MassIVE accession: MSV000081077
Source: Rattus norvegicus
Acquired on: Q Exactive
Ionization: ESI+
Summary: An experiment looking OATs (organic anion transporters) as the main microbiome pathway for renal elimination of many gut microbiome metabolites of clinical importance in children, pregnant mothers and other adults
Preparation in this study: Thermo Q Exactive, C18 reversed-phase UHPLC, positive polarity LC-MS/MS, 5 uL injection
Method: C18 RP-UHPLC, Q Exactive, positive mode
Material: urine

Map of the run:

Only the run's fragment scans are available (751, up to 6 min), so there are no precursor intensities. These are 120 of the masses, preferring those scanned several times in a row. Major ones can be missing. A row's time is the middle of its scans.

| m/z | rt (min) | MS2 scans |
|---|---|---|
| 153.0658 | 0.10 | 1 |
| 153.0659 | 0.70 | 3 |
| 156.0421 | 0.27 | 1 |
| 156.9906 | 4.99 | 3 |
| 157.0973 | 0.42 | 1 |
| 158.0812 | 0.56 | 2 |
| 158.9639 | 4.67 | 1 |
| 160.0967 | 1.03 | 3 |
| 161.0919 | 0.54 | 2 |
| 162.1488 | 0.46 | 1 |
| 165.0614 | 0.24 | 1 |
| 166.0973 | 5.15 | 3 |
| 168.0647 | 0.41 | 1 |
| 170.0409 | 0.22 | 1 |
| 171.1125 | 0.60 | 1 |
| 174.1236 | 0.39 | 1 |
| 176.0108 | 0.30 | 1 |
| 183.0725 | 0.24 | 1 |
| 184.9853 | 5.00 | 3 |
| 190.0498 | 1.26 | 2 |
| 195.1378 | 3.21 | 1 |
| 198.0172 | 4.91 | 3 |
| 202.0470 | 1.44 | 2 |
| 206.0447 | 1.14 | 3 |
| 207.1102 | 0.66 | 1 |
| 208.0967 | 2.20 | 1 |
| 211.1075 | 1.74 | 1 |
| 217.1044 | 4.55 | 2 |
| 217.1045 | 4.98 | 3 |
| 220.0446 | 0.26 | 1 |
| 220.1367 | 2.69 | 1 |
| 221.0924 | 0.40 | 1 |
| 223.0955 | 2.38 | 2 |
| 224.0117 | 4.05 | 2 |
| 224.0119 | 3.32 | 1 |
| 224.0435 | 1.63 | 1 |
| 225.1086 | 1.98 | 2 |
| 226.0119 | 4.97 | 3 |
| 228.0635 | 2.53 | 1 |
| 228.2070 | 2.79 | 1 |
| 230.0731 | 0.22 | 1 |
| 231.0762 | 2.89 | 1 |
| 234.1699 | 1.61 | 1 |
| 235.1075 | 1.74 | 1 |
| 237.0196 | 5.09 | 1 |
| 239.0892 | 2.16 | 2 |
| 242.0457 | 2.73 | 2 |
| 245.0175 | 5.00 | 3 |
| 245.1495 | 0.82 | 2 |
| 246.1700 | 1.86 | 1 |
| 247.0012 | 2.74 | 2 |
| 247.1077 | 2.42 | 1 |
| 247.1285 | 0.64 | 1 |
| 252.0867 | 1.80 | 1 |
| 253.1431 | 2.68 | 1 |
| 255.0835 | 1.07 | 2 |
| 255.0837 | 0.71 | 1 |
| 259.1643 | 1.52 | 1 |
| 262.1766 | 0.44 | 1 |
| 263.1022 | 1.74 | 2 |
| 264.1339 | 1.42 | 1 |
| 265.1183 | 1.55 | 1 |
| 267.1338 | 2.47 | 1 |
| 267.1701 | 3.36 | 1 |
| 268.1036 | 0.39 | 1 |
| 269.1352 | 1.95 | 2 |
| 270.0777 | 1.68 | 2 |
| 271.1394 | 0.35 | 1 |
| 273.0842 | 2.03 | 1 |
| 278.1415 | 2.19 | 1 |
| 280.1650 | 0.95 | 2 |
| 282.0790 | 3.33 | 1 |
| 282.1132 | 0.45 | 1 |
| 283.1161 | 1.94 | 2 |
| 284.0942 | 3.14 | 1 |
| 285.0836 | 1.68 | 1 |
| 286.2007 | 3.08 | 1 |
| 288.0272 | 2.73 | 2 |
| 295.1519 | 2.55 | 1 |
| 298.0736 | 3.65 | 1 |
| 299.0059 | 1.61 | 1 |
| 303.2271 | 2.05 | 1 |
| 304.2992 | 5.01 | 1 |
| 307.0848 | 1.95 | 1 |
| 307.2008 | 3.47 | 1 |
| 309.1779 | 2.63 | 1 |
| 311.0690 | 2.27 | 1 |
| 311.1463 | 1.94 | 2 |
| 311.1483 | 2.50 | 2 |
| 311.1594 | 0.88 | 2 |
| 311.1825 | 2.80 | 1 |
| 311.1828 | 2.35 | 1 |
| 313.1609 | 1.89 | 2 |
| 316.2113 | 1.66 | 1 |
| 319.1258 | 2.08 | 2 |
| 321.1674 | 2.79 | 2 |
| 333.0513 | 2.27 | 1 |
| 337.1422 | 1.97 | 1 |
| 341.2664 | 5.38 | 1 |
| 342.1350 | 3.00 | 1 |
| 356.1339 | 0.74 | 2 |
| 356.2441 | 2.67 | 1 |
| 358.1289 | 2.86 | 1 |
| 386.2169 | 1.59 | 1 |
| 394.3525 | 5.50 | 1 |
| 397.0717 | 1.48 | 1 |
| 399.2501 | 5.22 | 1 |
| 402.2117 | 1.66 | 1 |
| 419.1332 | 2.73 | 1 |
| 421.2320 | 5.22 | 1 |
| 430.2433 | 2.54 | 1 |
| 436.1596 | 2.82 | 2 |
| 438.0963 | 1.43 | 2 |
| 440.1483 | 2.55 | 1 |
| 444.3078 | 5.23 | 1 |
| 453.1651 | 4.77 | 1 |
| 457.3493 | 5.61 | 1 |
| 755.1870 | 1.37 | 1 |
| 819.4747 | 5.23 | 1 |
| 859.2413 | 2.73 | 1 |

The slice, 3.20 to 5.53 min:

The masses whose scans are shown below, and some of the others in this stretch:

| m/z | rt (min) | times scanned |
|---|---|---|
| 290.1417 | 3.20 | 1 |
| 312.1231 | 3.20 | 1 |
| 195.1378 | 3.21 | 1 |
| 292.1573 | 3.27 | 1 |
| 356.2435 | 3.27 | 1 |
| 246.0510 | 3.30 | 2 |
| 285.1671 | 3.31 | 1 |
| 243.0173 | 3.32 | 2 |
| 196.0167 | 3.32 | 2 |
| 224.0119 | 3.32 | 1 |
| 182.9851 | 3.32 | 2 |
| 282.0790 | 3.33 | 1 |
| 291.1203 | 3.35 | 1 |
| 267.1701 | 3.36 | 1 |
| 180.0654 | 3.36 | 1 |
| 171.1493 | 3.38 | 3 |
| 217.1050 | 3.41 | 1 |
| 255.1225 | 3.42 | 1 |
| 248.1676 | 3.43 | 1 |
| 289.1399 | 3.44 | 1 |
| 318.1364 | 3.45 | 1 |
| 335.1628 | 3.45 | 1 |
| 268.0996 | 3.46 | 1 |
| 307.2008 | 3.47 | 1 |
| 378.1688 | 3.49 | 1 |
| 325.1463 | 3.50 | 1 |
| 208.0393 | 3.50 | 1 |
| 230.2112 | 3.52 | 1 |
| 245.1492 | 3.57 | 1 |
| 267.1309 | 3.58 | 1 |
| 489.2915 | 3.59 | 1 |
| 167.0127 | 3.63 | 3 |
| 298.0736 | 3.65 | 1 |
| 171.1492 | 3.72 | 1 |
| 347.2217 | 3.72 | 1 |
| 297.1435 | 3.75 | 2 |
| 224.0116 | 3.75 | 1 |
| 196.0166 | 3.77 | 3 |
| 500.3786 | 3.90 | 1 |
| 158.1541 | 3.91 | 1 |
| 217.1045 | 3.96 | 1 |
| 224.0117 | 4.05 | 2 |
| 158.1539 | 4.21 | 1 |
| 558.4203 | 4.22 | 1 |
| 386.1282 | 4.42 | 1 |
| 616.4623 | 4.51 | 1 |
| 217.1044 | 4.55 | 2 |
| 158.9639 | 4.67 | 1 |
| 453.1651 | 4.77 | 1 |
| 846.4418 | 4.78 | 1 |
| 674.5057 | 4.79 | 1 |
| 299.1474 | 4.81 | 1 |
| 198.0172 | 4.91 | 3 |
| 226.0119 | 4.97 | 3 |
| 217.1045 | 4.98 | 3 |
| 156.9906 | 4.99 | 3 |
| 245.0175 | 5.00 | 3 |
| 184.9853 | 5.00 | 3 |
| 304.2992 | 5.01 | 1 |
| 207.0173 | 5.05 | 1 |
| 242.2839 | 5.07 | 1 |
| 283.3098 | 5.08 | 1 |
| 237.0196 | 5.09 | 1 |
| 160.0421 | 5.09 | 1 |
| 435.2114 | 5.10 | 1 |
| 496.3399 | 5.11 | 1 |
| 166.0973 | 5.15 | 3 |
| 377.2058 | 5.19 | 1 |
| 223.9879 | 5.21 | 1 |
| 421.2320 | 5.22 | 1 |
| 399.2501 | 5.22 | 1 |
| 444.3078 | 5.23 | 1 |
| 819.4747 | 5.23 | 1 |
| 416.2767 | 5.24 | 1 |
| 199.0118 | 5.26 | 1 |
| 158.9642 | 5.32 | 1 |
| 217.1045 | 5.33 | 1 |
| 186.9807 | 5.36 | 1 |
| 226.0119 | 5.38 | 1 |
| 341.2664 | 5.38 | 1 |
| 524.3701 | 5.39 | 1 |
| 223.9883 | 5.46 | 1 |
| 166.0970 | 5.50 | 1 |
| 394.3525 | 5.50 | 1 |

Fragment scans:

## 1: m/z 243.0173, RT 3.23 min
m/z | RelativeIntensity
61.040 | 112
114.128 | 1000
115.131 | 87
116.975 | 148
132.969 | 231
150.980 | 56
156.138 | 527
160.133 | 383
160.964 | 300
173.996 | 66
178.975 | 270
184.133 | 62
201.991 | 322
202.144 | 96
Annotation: Likely inorganic or metal-containing ion. A better scan would help confirm this.

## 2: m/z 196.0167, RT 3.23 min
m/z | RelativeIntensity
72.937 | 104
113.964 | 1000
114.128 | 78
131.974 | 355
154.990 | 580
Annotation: Likely inorganic or metal-containing ion.

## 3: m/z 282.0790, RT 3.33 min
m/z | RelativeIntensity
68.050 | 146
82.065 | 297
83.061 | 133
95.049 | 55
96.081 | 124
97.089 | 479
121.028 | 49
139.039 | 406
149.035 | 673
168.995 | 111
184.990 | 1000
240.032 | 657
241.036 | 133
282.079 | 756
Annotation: The ion is C13H16NO4S+. Class: Benzene and substituted derivatives.
Assigned peaks:
68.050: C4H6N+
82.065: C5H8N+
95.049: C6H7O+
96.081: C6H10N+
121.028: C7H5O2+
139.039: C7H7O3+
168.995: C7H5O3S+
184.990: C7H5O4S+ (loss of C6H11N)
240.032: C10H10NO4S+ (loss of C3H6)
282.079: C13H16NO4S+ precursor

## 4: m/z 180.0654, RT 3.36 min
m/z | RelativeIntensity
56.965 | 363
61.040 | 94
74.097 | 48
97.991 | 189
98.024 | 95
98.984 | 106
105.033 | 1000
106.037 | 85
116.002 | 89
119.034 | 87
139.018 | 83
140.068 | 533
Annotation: The ion is C9H10NO3+. Much of the strong signal is not assigned to this ion.

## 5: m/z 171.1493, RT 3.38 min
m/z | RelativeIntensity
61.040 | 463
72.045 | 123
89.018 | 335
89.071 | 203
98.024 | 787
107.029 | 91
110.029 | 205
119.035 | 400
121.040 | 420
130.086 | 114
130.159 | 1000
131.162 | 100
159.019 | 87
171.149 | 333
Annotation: Tentative composition C9H19N2O+. The call may need more than this one scan. Much of the strong signal is not assigned to this ion.

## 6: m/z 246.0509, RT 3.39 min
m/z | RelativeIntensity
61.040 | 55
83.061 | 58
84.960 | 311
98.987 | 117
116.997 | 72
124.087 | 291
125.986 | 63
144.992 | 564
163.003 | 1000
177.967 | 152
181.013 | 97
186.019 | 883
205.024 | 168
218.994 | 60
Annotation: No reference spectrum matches. No confident formula.

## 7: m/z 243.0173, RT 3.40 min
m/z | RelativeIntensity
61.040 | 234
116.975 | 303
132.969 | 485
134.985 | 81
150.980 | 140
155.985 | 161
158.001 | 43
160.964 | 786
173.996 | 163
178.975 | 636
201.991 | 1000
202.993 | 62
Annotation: Likely inorganic or metal-containing ion.

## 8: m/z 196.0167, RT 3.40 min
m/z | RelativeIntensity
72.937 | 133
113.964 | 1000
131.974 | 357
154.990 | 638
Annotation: Likely inorganic or metal-containing ion.

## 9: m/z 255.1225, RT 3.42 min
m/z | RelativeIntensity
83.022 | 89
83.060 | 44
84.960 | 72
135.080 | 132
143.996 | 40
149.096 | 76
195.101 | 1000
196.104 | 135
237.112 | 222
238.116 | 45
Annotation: C13H19O5+; most likely C13H18O5 as [M+H]+. No structure assigned.
Assigned peaks:
135.080: C9H11O+
149.096: C10H13O+
195.101: C11H15O3+ (loss of C2H4O2)
237.112: C13H17O4+ (loss of H2O)
Ranked candidates for C13H18O5 [M+H]+:
0.49 3,4-dimethyl-5-carboxyethyl-2-furanbutanoic acid, Cc1c(CCCC(=O)O)oc(CCC(=O)O)c1C
0.11 4-methyl-5-carboxyethyl-2-furanpentanoic acid, Cc1cc(CCCCC(=O)O)oc1CCC(=O)O
0.40 none of these

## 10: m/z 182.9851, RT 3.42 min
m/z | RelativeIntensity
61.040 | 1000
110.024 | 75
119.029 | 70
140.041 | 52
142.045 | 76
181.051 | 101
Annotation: Likely inorganic or metal-containing ion. A better scan would help confirm this.

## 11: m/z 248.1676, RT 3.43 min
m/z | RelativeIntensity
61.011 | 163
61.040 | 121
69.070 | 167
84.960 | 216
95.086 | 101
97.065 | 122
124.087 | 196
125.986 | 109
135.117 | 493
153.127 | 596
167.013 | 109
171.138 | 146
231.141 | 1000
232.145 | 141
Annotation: The ion is C12H26NO2S+.
Assigned peaks:
61.011: C2H5S+
69.070: C5H9+
95.086: C7H11+
97.065: C6H9O+
135.117: C10H15+
153.127: C10H17O+
171.138: C10H19O2+ (loss of C2H7NS)
231.141: C12H23O2S+ (loss of NH3)

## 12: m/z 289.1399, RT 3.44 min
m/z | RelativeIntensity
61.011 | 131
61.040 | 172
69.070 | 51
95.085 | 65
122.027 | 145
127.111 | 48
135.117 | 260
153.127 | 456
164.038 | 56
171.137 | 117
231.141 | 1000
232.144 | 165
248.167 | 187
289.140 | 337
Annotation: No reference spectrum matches. No confident formula. Low-mass fragments fit 153.127 C10H17O+, 135.117 C10H15+, 95.085 C7H11+, 69.070 C5H9+.

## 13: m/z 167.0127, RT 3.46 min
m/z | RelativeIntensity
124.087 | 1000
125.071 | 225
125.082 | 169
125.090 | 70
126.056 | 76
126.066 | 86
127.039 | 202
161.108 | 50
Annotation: Likely iron adduct ion: FeC5H12ONa+. A better scan would help confirm this.

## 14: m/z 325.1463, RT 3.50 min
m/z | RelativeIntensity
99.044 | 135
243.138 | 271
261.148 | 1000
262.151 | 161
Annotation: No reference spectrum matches. Candidate ion formulas, none certain: C17H25O4S+, score 0.29. Low-mass fragments fit 99.044 C5H7O2+.

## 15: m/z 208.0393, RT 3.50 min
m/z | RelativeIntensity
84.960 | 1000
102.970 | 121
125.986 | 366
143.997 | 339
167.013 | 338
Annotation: Likely calcium adduct ion: CaC7H10N3O2+.

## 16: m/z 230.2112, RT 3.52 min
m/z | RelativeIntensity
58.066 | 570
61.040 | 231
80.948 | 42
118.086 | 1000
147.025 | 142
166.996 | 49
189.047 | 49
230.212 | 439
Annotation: Tentative composition C13H28NO2+. The call may need more than this one scan.
Assigned peaks:
58.066: C3H8N+
118.086: C5H12NO2+
230.212: C13H28NO2+ precursor
Ranked candidates for C13H28NO2 [M]+:
0.18 (2-methoxy-2-oxoethyl)-dimethyl-octylazanium, CCCCCCCC[N+](C)(C)CC(=O)OC
0.82 none of these

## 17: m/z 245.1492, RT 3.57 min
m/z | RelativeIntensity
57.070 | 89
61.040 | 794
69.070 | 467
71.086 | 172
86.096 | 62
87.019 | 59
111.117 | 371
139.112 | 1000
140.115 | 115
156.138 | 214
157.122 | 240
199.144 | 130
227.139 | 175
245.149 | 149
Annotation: The ion is C11H21N2O4+. Class: Carboxylic acids and derivatives.
Assigned peaks:
57.070: C4H9+
69.070: C5H9+
71.086: C5H11+
86.096: C5H12N+
87.019: C2H3N2O2+
111.117: C8H15+
139.112: C9H15O+
156.138: C9H18NO+ (loss of C2H3NO3)
157.122: C9H17O2+ (loss of C2H4N2O2)
199.144: C10H19N2O2+ (loss of CH2O2)
227.139: C11H19N2O3+ (loss of H2O)
245.149: C11H21N2O4+ precursor

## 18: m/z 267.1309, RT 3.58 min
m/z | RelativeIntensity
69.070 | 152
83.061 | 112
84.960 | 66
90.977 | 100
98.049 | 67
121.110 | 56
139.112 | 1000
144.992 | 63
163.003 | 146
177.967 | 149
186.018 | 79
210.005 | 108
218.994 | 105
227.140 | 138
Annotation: Tentatively 2-(carbamoylcarbamoyl)-2-ethyl-3-methylhexanoic acid, CCCC(C)C(CC)(C(=O)O)C(=O)NC(N)=O (C11H20N2O4, [M+Na]+). Class: Carboxylic acids and derivatives. This ion alone may not settle the call.
Assigned peaks:
69.070: C5H9+
83.061: C4H7N2+
139.112: C9H15O+
227.140: C11H19N2O3+ (loss of HNaO)

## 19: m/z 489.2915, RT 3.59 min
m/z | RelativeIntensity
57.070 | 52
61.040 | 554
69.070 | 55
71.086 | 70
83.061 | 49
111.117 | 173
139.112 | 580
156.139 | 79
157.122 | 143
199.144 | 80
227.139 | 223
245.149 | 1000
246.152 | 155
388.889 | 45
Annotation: Comes out with scan 18, and the two masses fit one molecule, C11H20N2O4, as [M+Na]+ there and [2M+H]+ here. So this ion is probably C22H41N4O8+.
Assigned peaks:
57.070: C4H9+
69.070: C5H9+
71.086: C5H11+
83.061: C4H7N2+
111.117: C8H15+
139.112: C9H15O+
156.139: C9H18NO+
157.122: C9H17O2+
199.144: C10H19N2O2+
227.139: C11H19N2O3+
245.149: C11H21N2O4+

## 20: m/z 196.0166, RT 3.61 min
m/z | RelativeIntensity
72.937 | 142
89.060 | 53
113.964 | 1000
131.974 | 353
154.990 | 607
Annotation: Likely inorganic or metal-containing ion.

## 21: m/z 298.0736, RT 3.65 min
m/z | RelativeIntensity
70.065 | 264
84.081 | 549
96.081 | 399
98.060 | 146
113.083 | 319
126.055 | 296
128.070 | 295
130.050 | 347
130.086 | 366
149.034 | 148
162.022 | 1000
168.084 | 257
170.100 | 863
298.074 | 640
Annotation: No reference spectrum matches. Candidate ion formulas, none certain: C13H16NO5S+, score 0.68. The first would be C13H15NO5S as [M+H]+. Assuming C13H16NO5S+: assigned product ions: 168.084 C9H14NS+, 162.022 C5H8NO3S+, 130.086 C6H12NO2+, 130.050 C5H8NO3+, 128.070 C6H10NO2+, 126.055 C6H8NO2+, 98.060 C5H8NO+, 96.081 C6H10N+, 84.081 C5H10N+, 70.065 C4H8N+.

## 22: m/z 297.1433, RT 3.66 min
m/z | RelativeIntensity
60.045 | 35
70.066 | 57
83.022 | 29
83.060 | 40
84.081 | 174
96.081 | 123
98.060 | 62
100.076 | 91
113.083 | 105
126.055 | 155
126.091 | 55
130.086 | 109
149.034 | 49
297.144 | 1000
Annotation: C14H21N2O5+; most likely C14H20N2O5 as [M+H]+. No structure assigned. Class: Carboxylic acids and derivatives. A better scan would help confirm this.
Assigned peaks:
60.045: C2H6NO+
70.066: C4H8N+
83.060: C4H7N2+
84.081: C5H10N+
96.081: C6H10N+
98.060: C5H8NO+
100.076: C5H10NO+
126.055: C6H8NO2+
126.091: C7H12NO+
130.086: C6H12NO2+
149.034: C7H5N2O2+
297.144: C14H21N2O5+ precursor
Ranked candidates:
0.05 CC(=O)NC(CCCCn1ccc(=O)c(O)c1C)C(=O)O as [M+H]+ (in silico)
0.05 CC(=O)NC(CCCC[n+]1cc(O)cc(CO)c1)C(=O)O as [M]+
0.04 CC(=O)NC(CCCCn1cc(O)c(=O)cc1C)C(=O)O as [M+H]+ (in silico)
0.86 none of these

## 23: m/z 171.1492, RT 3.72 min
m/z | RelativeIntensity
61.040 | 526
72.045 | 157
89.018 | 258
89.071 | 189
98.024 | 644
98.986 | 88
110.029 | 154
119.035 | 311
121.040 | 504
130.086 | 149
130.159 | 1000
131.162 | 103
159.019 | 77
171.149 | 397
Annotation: Tentative composition C9H19N2O+. The call may need more than this one scan. Much of the strong signal is not assigned to this ion.

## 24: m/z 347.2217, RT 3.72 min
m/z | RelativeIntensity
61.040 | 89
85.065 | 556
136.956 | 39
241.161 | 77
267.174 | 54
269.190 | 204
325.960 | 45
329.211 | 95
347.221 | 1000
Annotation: C21H31O4+; most likely C21H30O4 as [M+H]+. No structure assigned. Class: Steroids and steroid derivatives.
Assigned peaks:
85.065: C5H9O+
267.174: C19H23O+
269.190: C19H25O+ (loss of C2H6O3)
329.211: C21H29O3+ (loss of H2O)
347.221: C21H31O4+ precursor
Ranked candidates for C21H30O4 [M+H]+:
0.15 CC(=O)C1CCC2C3C(=O)C=C4CC(O)CCC4(C)C3C(O)CC12C
0.11 6beta,11alpha-Dihydroxyprogesterone, CC(=O)C1CCC2C3CC(O)C4=CC(=O)CCC4(C)C3C(O)CC12C
0.06 CC(=O)C1CCC2C3CC(O)C4=CC(=O)CC(O)C4(C)C3CCC12C
0.68 none of these

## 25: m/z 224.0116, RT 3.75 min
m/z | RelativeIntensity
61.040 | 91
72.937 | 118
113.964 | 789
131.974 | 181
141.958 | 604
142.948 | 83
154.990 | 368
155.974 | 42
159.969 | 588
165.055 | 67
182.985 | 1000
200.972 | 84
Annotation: Likely inorganic or metal-containing ion.

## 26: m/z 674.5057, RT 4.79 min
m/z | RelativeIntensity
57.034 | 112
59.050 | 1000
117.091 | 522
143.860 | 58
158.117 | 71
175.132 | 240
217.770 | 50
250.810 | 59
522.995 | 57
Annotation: PPG (11), CC(O)COC(C)COC(C)COC(C)COC(C)COC(C)COC(C)COC(C)COC(C)COC(C)COC(C)CO; C33H68O12, [M+NH4]+. No standard was run. Class: Organooxygen compounds.
Assigned peaks:
57.034: C3H5O+
59.050: C3H7O+
117.091: C6H13O2+
158.117: C8H16NO2+
175.132: C9H19O3+
Ranked candidates for C33H68O12 [M+NH4]+:
0.92 PPG (11), CC(O)COC(C)COC(C)COC(C)COC(C)COC(C)COC(C)COC(C)COC(C)COC(C)COC(C)CO
0.08 none of these

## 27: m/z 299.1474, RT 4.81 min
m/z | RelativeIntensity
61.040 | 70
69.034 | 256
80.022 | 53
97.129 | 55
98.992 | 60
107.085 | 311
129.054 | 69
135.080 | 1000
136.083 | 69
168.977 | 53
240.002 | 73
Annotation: The ion is C15H23O6+.
Assigned peaks:
69.034: C4H5O+
107.085: C8H11+
129.054: C6H9O3+
135.080: C9H11O+

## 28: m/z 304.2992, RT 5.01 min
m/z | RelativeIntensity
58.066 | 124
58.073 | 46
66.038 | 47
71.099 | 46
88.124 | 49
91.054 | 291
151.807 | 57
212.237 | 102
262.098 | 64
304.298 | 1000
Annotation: [M]+ of C21H38N; a weak lead is Benzododecinium, CCCCCCCCCCCC[N+](C)(C)Cc1ccccc1 or something close to it. The call may need more than this one scan.
Assigned peaks:
58.066: C3H8N+
91.054: C7H7+
212.237: C14H30N+ (loss of C7H8)
304.298: C21H38N+ precursor

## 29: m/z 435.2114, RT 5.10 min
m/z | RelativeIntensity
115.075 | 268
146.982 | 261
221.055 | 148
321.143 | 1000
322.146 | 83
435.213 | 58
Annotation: C18H37NaO8P+; most likely C18H37O8P as [M+Na]+. No structure assigned. Class: Organic phosphoric acids and derivatives.
Assigned peaks:
115.075: C6H11O2+
146.982: C2H5NaO4P+
221.055: C6H15NaO5P+
321.143: C12H27NaO6P+
435.213: C18H37NaO8P+ precursor
Ranked candidates for C18H37O8P [M+Na]+:
0.11 bis(2-butoxyethyl) 2-(4-oxobutoxy)ethyl phosphate, CCCCOCCOP(=O)(OCCOCCCC)OCCOCCCC=O
0.08 CCCCOCCOP(=O)(OCCOCCCC)OCCOC(=O)CCC (in silico)
0.03 CCCCOCCOP(=O)(OCCOCCCC)OCCOC(=O)C(C)C (in silico)
0.78 none of these

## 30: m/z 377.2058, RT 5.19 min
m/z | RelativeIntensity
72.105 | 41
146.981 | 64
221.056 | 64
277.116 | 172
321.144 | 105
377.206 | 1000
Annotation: C16H35NaO6P+; most likely C16H35O6P as [M+Na]+. No structure assigned.
Assigned peaks:
146.981: C2H5NaO4P+
221.056: C6H15NaO5P+
277.116: C10H23NaO5P+
321.144: C12H27NaO6P+ (loss of C4H8)
377.206: C16H35NaO6P+ precursor
Ranked candidates for C16H35O6P [M+Na]+:
0.37 2-(2-dodecoxyethoxy)ethyl dihydrogen phosphate, CCCCCCCCCCCCOCCOCCOP(=O)(O)O
0.04 CCCCOCCOP(OCCOCC)OCCOCCCC (in silico)
0.59 none of these

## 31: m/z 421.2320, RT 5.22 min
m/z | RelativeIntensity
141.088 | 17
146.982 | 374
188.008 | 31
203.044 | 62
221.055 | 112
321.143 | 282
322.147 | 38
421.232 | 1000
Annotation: The ion is C18H39NaO7P+. Class: Organic phosphoric acids and derivatives.
Assigned peaks:
141.088: C6H14NaO2+
146.982: C2H5NaO4P+
203.044: C6H13NaO4P+
221.055: C6H15NaO5P+
321.143: C12H27NaO6P+
421.232: C18H39NaO7P+ precursor

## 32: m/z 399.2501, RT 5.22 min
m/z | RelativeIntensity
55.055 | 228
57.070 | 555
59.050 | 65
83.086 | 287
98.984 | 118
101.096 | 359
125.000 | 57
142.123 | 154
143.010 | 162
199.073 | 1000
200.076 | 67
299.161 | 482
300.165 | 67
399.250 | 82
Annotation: The ion is C18H40O7P+. Class: Organic phosphoric acids and derivatives.
Assigned peaks:
55.055: C4H7+
57.070: C4H9+
59.050: C3H7O+
83.086: C6H11+
98.984: H4O4P+
101.096: C6H13O+
125.000: C2H6O4P+
143.010: C2H8O5P+
199.073: C6H16O5P+
299.161: C12H28O6P+
399.250: C18H40O7P+ precursor

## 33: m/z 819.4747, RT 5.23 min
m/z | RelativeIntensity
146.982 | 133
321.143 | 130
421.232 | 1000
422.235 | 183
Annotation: The ion is C36H78NaO14P2+. Class: Organic phosphoric acids and derivatives.
Assigned peaks:
321.143: C12H27NaO6P+
421.232: C18H39NaO7P+

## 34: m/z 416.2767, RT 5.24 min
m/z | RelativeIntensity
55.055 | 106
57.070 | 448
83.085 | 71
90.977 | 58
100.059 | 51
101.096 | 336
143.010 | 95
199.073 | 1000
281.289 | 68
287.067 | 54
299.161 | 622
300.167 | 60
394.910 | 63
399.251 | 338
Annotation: [M+NH4]+ of C18H39O7P, probably Tri(butoxyethyl)phosphate, CCCCOCCOP(=O)(OCCOCCCC)OCCOCCCC. Class: Organic phosphoric acids and derivatives.
Assigned peaks:
55.055: C4H7+
57.070: C4H9+ from *CCCC
83.085: C6H11+
101.096: C6H13O+ from *CCOCCCC
143.010: C2H8O5P+
199.073: C6H16O5P+
299.161: C12H28O6P+ from *OP(=O)(OCCOCCCC)OCCOCCCC
399.251: C18H40O7P+ (loss of NH3)
Ranked candidates for C18H39O7P [M+NH4]+:
0.77 Tri(butoxyethyl)phosphate, CCCCOCCOP(=O)(OCCOCCCC)OCCOCCCC
0.08 tris[2-(2-methylpropoxy)ethyl] phosphate, CC(C)COCCOP(=O)(OCCOCC(C)C)OCCOCC(C)C
0.15 none of these

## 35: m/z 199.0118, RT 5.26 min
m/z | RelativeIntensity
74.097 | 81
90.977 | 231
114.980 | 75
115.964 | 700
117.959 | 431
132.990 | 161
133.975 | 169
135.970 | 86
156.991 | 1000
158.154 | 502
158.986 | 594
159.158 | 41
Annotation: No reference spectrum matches. No confident formula.

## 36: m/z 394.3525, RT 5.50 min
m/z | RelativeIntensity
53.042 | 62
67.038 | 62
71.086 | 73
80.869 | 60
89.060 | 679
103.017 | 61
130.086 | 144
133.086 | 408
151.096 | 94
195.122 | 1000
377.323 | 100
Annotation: C21H48NO5+; most likely C21H44O5 as [M+NH4]+. No structure assigned. Class: Organooxygen compounds.
Assigned peaks:
71.086: C5H11+
151.096: C6H15O4+
195.122: C8H19O5+
Ranked candidates for C21H44O5 [M+NH4]+:
0.13 2-[2-[2-(2-tridecoxyethoxy)ethoxy]ethoxy]ethanol, CCCCCCCCCCCCCOCCOCCOCCOCCO
0.06 2-[2-[2-(2-tridecan-7-yloxyethoxy)ethoxy]ethoxy]ethanol, CCCCCCC(CCCCCC)OCCOCCOCCOCCO
0.04 CCCCCCCCCCCC(C)OCCOCCOCCOCCO (in silico)
0.77 none of these

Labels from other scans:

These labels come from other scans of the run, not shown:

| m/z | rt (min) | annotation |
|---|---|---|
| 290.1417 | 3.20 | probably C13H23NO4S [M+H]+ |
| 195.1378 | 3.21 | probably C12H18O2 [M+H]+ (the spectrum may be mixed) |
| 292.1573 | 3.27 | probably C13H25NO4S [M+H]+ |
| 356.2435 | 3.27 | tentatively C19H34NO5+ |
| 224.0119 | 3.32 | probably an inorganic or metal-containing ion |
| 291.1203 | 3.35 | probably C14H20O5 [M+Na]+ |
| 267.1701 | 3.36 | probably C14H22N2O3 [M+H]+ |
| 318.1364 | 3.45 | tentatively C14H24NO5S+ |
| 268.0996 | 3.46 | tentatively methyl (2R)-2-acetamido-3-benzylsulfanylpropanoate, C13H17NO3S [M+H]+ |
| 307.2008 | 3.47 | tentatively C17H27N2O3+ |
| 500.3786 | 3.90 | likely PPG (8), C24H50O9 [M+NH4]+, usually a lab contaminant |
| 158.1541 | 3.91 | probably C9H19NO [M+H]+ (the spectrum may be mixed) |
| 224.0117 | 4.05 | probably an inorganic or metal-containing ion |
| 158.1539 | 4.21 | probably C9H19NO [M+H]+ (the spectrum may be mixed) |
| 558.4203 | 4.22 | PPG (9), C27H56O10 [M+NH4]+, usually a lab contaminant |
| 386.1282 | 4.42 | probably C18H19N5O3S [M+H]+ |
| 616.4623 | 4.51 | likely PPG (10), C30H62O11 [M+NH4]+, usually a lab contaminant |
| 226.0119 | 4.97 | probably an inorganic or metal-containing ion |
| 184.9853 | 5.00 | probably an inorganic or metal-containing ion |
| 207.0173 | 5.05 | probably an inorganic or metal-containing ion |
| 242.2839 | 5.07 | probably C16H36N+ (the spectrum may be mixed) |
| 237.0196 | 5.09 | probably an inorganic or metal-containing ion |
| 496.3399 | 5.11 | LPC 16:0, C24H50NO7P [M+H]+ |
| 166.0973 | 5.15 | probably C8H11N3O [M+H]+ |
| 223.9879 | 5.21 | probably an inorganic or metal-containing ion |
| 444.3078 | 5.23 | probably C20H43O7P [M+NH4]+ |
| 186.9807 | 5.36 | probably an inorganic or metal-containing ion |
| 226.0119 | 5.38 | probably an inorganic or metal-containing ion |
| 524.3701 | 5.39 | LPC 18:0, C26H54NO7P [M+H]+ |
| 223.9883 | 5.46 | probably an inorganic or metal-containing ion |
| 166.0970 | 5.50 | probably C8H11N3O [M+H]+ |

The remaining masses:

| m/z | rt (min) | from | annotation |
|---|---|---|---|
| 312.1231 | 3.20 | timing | probably [M+Na]+ of the molecule that gives 290.1417 (C13H23NO4S) |
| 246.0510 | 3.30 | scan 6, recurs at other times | unassigned (perhaps background, or a peak's tail) |
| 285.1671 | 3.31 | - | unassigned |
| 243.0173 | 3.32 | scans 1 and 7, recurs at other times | probably an inorganic or metal-containing ion (perhaps background, or a peak's tail) |
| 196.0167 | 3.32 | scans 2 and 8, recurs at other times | probably an inorganic or metal-containing ion (perhaps background, or a peak's tail) |
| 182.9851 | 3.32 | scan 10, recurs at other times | probably an inorganic or metal-containing ion (perhaps background, or a peak's tail) |
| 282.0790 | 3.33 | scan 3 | C13H16NO4S+ |
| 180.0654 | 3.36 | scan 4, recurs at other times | probably C9H10NO3+ (the spectrum may be mixed) (perhaps background, or a peak's tail) |
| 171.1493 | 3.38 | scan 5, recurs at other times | tentatively C9H19N2O+ (the spectrum may be mixed) (perhaps background, or a peak's tail) |
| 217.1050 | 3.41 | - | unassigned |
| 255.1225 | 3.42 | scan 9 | probably C13H18O5 [M+H]+ |
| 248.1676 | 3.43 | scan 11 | C12H26NO2S+ |
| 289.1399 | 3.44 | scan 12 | unassigned |
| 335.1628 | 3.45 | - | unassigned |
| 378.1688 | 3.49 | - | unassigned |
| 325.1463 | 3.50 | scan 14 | unassigned |
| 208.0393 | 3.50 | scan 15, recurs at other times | probably a calcium adduct ion (perhaps background, or a peak's tail) |
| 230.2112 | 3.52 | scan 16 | tentatively C13H28NO2+ |
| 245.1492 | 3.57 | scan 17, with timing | probably [M+H]+ of the molecule that gives 267.1309 (C11H20N2O4) |
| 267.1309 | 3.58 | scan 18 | tentatively 2-(carbamoylcarbamoyl)-2-ethyl-3-methylhexanoic acid, C11H20N2O4 [M+Na]+ |
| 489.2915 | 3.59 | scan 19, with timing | probably [2M+H]+ of the molecule that gives 267.1309 (C11H20N2O4) |
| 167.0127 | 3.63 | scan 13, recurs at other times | probably an iron adduct ion (perhaps background, or a peak's tail) |
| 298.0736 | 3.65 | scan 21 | unassigned |
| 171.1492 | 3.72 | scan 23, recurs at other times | tentatively C9H19N2O+ (the spectrum may be mixed) (perhaps background, or a peak's tail) |
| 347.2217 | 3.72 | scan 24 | probably C21H30O4 [M+H]+ |
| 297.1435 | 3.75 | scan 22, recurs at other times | probably C14H20N2O5 [M+H]+ (perhaps background, or a peak's tail) |
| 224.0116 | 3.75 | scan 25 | probably an inorganic or metal-containing ion |
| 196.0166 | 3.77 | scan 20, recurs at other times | probably an inorganic or metal-containing ion (perhaps background, or a peak's tail) |
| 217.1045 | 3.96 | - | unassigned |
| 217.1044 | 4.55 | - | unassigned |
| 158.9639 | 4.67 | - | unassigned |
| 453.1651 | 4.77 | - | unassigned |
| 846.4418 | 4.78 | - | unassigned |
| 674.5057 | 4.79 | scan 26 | PPG (11), C33H68O12 [M+NH4]+, usually a lab contaminant |
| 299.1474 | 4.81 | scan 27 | C15H23O6+ |
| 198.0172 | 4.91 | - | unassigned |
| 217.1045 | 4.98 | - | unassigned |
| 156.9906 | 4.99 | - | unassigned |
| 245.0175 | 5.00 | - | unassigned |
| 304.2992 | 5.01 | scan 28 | tentatively Benzododecinium or an isomer, C21H38N [M]+, usually a lab contaminant |
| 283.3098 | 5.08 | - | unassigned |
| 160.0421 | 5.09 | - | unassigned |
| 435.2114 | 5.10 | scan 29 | probably C18H37O8P [M+Na]+ |
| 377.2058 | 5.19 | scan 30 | probably C16H35O6P [M+Na]+ |
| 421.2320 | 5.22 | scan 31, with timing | probably [M+Na]+ of the molecule that gives 416.2767 (likely Tri(butoxyethyl)phosphate), usually a lab contaminant |
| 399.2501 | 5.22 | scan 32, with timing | probably [M+H]+ of the molecule that gives 416.2767 (likely Tri(butoxyethyl)phosphate), usually a lab contaminant |
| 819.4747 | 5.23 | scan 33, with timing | probably [2M+Na]+ of the molecule that gives 416.2767 (likely Tri(butoxyethyl)phosphate), usually a lab contaminant |
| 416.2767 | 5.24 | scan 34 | likely Tri(butoxyethyl)phosphate, C18H39O7P [M+NH4]+, usually a lab contaminant |
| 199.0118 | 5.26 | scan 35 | unassigned |
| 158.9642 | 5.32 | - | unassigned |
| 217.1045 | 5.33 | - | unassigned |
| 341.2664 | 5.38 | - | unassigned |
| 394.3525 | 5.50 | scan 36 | probably C21H44O5 [M+NH4]+ |

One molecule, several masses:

- At 3.20 min, 2 masses probably come from one molecule, C13H23NO4S: 290.1417 [M+H]+ and 312.1231 [M+Na]+.
- At 3.58 min, 3 masses probably come from one molecule, tentatively 2-(carbamoylcarbamoyl)-2-ethyl-3-methylhexanoic acid (C11H20N2O4): 267.1309 [M+Na]+, 245.1492 [M+H]+ and 489.2915 [2M+H]+.
- At 5.24 min, 4 masses probably come from one molecule, likely Tri(butoxyethyl)phosphate (C18H39O7P), usually a lab contaminant: 416.2767 [M+NH4]+, 399.2501 [M+H]+, 421.2320 [M+Na]+ and 819.4747 [2M+Na]+.